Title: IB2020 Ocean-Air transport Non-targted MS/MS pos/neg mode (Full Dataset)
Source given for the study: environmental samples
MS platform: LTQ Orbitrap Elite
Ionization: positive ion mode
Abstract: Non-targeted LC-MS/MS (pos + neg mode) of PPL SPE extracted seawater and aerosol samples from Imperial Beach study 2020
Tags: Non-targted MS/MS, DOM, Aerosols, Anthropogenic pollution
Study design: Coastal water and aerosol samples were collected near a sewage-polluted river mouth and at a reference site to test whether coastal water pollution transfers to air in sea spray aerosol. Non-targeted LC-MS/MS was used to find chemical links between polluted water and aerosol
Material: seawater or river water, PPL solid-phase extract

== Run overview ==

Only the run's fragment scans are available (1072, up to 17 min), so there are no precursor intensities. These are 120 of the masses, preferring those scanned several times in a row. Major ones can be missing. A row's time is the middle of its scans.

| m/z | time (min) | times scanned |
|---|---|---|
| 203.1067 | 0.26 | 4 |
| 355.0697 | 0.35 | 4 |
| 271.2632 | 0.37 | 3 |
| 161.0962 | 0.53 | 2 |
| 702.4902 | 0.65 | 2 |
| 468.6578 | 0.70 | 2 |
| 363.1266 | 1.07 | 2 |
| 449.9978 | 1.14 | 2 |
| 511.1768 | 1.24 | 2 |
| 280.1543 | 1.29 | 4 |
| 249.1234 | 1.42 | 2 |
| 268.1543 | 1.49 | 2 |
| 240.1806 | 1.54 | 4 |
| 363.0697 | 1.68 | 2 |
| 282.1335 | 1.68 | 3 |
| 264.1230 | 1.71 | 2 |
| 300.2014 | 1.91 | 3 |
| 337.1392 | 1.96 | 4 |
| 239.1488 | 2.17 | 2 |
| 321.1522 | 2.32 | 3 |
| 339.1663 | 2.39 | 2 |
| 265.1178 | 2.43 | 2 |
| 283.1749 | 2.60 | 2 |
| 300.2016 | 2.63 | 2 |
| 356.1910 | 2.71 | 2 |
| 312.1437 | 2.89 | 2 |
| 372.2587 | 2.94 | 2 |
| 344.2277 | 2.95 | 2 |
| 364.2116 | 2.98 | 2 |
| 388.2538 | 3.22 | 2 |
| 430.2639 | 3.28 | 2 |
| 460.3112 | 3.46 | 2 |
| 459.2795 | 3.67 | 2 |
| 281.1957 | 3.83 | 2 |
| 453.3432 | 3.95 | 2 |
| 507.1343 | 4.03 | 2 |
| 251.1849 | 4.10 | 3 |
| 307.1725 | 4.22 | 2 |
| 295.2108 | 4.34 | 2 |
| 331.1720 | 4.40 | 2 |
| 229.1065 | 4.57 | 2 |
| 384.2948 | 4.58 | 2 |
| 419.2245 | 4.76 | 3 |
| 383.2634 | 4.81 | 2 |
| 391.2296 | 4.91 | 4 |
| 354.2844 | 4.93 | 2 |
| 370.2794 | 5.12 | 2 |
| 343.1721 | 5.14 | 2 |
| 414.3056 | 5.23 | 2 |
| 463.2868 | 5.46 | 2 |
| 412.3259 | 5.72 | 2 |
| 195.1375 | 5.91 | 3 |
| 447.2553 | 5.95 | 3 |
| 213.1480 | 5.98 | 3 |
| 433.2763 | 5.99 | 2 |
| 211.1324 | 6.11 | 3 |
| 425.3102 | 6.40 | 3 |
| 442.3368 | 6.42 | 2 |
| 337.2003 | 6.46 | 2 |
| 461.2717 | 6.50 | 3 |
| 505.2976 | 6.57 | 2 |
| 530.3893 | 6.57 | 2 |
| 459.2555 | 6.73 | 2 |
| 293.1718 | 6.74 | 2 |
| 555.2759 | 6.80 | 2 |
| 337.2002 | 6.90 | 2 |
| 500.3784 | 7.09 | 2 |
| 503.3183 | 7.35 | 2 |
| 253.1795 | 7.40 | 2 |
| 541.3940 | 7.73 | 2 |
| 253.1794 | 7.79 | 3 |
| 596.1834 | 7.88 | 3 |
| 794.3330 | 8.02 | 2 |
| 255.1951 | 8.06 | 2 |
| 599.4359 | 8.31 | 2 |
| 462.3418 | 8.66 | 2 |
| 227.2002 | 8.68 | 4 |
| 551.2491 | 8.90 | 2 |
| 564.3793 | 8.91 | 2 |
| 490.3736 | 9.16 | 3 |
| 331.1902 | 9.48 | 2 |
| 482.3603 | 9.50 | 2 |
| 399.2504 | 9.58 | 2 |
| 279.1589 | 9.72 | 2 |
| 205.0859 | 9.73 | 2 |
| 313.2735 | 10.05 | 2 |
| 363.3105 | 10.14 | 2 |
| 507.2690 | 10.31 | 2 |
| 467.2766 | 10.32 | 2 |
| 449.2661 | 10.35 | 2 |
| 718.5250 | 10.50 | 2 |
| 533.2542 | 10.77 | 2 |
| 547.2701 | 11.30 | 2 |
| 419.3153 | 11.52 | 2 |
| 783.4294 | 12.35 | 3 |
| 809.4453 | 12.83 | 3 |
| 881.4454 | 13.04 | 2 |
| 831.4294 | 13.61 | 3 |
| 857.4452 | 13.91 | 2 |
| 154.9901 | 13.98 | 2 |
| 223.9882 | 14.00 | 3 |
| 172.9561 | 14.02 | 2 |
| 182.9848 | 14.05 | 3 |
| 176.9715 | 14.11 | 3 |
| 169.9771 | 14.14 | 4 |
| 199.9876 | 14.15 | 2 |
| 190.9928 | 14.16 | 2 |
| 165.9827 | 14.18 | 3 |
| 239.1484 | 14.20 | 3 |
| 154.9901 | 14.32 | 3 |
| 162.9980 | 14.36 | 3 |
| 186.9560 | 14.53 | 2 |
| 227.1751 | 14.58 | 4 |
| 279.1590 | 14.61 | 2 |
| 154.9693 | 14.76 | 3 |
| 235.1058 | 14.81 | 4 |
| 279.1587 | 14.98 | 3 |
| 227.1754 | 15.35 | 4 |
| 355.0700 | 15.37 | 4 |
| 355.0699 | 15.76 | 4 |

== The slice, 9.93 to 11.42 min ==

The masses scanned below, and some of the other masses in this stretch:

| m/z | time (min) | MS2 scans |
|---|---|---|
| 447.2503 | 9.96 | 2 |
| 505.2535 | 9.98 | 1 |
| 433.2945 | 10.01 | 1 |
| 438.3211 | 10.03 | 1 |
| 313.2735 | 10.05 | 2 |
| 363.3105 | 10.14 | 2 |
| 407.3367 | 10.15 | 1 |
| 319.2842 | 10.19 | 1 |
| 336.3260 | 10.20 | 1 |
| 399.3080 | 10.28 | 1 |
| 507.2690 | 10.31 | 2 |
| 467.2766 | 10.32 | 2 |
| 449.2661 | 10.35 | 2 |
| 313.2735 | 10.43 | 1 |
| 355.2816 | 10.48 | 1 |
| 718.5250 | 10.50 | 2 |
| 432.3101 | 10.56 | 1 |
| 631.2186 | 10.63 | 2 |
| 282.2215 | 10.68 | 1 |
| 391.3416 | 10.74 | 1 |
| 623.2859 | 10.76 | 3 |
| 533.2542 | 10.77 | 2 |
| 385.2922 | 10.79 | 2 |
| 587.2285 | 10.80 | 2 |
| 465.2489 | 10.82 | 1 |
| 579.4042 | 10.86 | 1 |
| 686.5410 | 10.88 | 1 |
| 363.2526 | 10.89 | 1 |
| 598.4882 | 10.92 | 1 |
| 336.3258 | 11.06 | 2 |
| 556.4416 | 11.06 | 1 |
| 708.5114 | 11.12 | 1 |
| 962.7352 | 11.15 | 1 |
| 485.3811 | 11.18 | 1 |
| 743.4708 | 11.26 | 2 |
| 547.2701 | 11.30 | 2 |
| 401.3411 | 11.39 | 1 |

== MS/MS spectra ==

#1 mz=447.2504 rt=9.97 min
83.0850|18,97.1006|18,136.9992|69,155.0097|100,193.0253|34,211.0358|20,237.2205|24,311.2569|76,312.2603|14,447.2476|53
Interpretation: Tentative composition C22H40O7P+. Confidence 0.78.
Peaks:
- 83.0850 = C6H11+
- 97.1006 = C7H13+
- 136.9992 = C3H6O4P+
- 155.0097 = C3H8O5P+
- 193.0253 = C6H10O5P+
- 211.0358 = C6H12O6P+
- 237.2205 = C16H29O+
- 311.2569 = C19H35O3+
- 447.2476 = C22H40O7P+ precursor

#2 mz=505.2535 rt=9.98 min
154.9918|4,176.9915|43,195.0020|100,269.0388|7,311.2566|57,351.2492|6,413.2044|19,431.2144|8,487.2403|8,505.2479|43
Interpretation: Lipid LPG 16:1 (C22H43O9P, [M+Na]+); chains and positions are not fixed. Confidence 0.99.
Peaks:
- 176.9915 = C3H7NaO5P+
- 195.0020 = C3H9NaO6P+
- 269.0388 = C6H15NaO8P+
- 311.2566 = C19H35O3+
- 351.2492 = C19H36NaO4+
- 413.2044 = C19H35NaO6P+ (loss of C3H8O3)
- 431.2144 = C19H37NaO7P+ (loss of C3H6O2)
- 487.2403 = C22H41NaO8P+ (loss of H2O)
- 505.2479 = C22H43NaO9P+ precursor

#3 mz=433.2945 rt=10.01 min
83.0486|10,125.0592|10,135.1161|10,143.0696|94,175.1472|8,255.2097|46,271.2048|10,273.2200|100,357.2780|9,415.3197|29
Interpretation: The ion is C26H41O5+. Confidence 0.95.
Peaks:
- 83.0486 = C5H7O+
- 125.0592 = C7H9O2+
- 135.1161 = C10H15+
- 143.0696 = C7H11O3+
- 175.1472 = C13H19+
- 255.2097 = C19H27+
- 271.2048 = C19H27O+
- 273.2200 = C19H29O+
- 357.2780 = C24H37O2+ (loss of C2H4O3)

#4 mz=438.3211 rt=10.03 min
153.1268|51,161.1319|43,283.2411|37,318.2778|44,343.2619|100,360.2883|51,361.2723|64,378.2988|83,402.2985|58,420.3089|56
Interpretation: The ion is C25H44NO5+. Confidence 0.99.
Peaks:
- 153.1268 = C10H17O+
- 161.1319 = C12H17+
- 318.2778 = C21H36NO+
- 343.2619 = C23H35O2+
- 360.2883 = C23H38NO2+ (loss of C2H6O3)
- 361.2723 = C23H37O3+ (loss of C2H7NO2)
- 378.2988 = C23H40NO3+ (loss of C2H4O2)
- 402.2985 = C25H40NO3+ (loss of 2 H2O)
- 420.3089 = C25H42NO4+ (loss of H2O)

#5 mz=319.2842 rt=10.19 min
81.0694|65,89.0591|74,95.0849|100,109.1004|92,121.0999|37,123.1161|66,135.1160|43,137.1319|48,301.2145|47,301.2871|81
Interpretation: C18H39O4+; most likely C18H38O4 as [M+H]+. No structure assigned. Confidence 0.94.
Ranked candidates for C18H38O4 [M+H]+:
- Triethylene Glycol Monododecyl Ether, CCCCCCCCCCCCOCCOCCOCCO (0.20)
- other (0.80)
Peaks:
- 81.0694 = C6H9+
- 95.0849 = C7H11+
- 109.1004 = C8H13+
- 121.0999 = C9H13+
- 123.1161 = C9H15+
- 135.1160 = C10H15+
- 137.1319 = C10H17+

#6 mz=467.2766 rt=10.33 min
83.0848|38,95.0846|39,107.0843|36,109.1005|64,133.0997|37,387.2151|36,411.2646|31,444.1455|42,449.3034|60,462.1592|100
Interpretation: Fragments with one fitting formula: 109.1005 C8H13+, 95.0846 C7H11+, 83.0848 C6H11+.

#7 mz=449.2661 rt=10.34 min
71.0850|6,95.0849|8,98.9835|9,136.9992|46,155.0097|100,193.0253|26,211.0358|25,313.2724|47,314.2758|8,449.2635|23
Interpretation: Fragments with one fitting formula: 95.0849 C7H11+, 71.0850 C5H11+. Ranked ion formulas (unconfirmed): C22H42O7P+ 0.43.

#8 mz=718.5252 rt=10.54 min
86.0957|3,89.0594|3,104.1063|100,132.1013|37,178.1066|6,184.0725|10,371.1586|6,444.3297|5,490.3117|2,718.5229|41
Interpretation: Tentative composition C42H72NO8+.
Peaks:
- 104.1063 = C5H14NO+
- 132.1013 = C6H14NO2+
- 178.1066 = C7H16NO4+
- 444.3297 = C24H46NO6+
- 718.5229 = C42H72NO8+ precursor

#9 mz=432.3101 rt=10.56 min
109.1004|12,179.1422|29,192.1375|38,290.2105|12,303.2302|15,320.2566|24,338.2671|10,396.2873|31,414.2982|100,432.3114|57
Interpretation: The ion is C26H42NO4+. Confidence 0.99.
Peaks:
- 109.1004 = C8H13+
- 179.1422 = C12H19O+
- 192.1375 = C12H18NO+
- 290.2105 = C18H28NO2+
- 303.2302 = C20H31O2+
- 320.2566 = C20H34NO2+
- 338.2671 = C20H36NO3+ (loss of C6H6O)
- 396.2873 = C26H38NO2+ (loss of 2 H2O)
- 414.2982 = C26H40NO3+ (loss of H2O)
- 432.3114 = C26H42NO4+ precursor

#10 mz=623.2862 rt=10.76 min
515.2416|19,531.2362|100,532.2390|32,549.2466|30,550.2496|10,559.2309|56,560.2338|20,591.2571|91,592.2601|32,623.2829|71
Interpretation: Tentative composition C36H39N4O6+. A better scan would help confirm this. Confidence 0.82.
Ranked candidates for C36H38N4O6 [M+H]+:
- C=Cc1c2[nH]c(c1C)C=C1NC(=C3c4[nH]c(c(C)c4C(=O)C3C(=O)OC)C=c3[nH]c(c(C=O)c3CC)=C2)C(CCC(=O)OC)C1C (0.14)
- COC(=O)CCC1=C(C)C2=NC1=CC1=NC(=CC3=NC(=Cc4[nH]c(c(=C(C)O)c4C)=C2)C(C(C)=O)=C3C)C(C)=C1CCC(=O)OC (0.07)
- COC(=O)CCC1=C(C)c2cc3[nH]c(cc4[nH]c(cc5nc(cc1n2)C(CCC(=O)OC)=C5C)c(C1CO1)c4C)c(C1CO1)c3C (0.03)
- other (0.76)
Peaks:
- 531.2362 = C33H31N4O3+ (loss of C3H8O3)
- 549.2466 = C33H33N4O4+ (loss of C3H6O2)
- 559.2309 = C34H31N4O4+
- 591.2571 = C35H35N4O5+ (loss of CH4O)
- 623.2829 = C36H39N4O6+ precursor

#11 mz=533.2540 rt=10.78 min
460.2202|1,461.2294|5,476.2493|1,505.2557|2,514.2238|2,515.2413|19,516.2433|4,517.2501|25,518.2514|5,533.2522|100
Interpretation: Tentative composition C33H33N4O3+.

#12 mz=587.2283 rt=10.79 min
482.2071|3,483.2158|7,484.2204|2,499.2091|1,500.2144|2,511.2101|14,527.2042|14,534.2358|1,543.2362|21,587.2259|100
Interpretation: Tentative composition C35H31N4O5+. Confidence 0.61.
Ranked candidates for C35H30N4O5 [M+H]+:
- C=CC1=C(C)c2cc3[nH]c(cc4nc(c5c6[nH]c(cc1n2)c(C)c6C(O)=C5C(=O)OC)C(C=CC(=O)O)=C4C)c(C)c3C=C (0.44)
- C=CC1=C(C)c2cc3[nH]c(cc4nc(c5c6[nH]c(cc1n2)c(C)c6C(=O)C5C(=O)OC)C(C=CC1OO1)=C4C)c(C)c3C=C (0.03)
- other (0.53)
Peaks:
- 499.2091 = C32H27N4O2+ (loss of C3H4O3)
- 511.2101 = C33H27N4O2+ (loss of C2H4O3)
- 527.2042 = C33H27N4O3+ (loss of C2H4O2)
- 543.2362 = C34H31N4O3+ (loss of CO2)
- 587.2259 = C35H31N4O5+ precursor

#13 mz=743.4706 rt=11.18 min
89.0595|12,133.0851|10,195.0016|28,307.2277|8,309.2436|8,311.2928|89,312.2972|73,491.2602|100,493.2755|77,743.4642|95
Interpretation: Fragments with one fitting formula: 133.0851 C6H13O3+, 89.0595 C4H9O2+.

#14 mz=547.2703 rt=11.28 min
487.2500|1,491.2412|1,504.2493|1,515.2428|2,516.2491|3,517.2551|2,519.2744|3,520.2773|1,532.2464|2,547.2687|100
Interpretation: Tentative composition C34H35N4O3+. Confidence 0.54.
Ranked candidates for C34H34N4O3 [M+H]+:
- C=CC1=C(C)C2=NC1=CC1=NC(=CC3=C(C)C4=C(O)C5(OC)C(=O)CCC6C(=C5C4=N3)NC(=C2)C6C)C(CC)=C1C (0.45)
- other (0.55)
Peaks:
- 491.2412 = C31H31N4O2+ (loss of C3H4O)
- 515.2428 = C33H31N4O2+ (loss of CH4O)
- 516.2491 = C33H32N4O2+•
- 519.2744 = C33H35N4O2+ (loss of CO)
- 547.2687 = C34H35N4O3+ precursor

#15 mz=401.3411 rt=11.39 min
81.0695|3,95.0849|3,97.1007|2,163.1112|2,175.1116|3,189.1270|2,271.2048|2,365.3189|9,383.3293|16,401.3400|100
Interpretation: The ion is C27H45O2+. Confidence 1.00.
Peaks:
- 81.0695 = C6H9+
- 95.0849 = C7H11+
- 97.1007 = C7H13+
- 163.1112 = C11H15O+
- 175.1116 = C12H15O+
- 189.1270 = C13H17O+
- 271.2048 = C19H27O+
- 365.3189 = C27H41+ (loss of 2 H2O)
- 383.3293 = C27H43O+ (loss of H2O)
- 401.3400 = C27H45O2+ precursor

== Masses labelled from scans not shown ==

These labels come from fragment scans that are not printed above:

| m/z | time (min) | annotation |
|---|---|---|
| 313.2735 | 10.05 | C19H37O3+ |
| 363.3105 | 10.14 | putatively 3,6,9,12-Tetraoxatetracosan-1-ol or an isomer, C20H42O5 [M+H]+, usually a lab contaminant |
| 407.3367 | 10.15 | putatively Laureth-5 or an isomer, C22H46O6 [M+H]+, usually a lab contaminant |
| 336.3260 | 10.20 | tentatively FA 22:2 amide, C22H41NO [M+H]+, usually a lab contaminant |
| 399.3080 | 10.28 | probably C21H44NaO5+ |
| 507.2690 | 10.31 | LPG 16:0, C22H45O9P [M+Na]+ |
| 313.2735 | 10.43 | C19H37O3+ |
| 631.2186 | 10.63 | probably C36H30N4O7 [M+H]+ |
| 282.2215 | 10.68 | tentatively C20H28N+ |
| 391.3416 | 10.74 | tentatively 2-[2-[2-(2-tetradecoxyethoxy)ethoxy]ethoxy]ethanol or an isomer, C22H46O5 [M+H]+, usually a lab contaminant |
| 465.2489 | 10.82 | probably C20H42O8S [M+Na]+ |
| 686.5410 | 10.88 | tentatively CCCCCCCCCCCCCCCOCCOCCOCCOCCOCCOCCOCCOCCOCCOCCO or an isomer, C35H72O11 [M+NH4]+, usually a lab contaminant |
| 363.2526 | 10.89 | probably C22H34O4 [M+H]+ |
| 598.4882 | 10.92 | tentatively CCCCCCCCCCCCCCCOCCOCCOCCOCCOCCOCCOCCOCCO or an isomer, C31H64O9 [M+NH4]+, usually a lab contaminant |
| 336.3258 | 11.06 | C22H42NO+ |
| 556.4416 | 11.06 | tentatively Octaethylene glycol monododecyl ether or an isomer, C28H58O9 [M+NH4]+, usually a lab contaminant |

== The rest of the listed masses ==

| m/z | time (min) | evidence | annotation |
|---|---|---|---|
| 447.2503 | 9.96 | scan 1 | tentatively C22H40O7P+ |
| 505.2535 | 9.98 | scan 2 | LPG 16:1, C22H43O9P [M+Na]+ |
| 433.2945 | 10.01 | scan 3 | C26H41O5+ |
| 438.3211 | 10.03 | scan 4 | C25H44NO5+ |
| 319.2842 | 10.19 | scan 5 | probably C18H38O4 [M+H]+ |
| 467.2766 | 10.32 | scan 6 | unlabelled |
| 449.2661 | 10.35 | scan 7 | unlabelled |
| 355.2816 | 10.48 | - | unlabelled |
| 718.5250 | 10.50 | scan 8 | tentatively C42H72NO8+ |
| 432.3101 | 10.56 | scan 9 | C26H42NO4+ |
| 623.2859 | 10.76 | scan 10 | tentatively C36H39N4O6+ |
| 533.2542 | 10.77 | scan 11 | tentatively C33H33N4O3+ |
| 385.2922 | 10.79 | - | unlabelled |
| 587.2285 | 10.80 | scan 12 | tentatively C35H31N4O5+ |
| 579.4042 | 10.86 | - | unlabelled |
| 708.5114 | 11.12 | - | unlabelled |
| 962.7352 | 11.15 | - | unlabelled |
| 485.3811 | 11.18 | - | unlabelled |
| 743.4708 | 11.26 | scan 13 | unlabelled |
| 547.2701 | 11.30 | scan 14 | tentatively C34H35N4O3+ |
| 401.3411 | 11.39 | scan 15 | C27H45O2+ |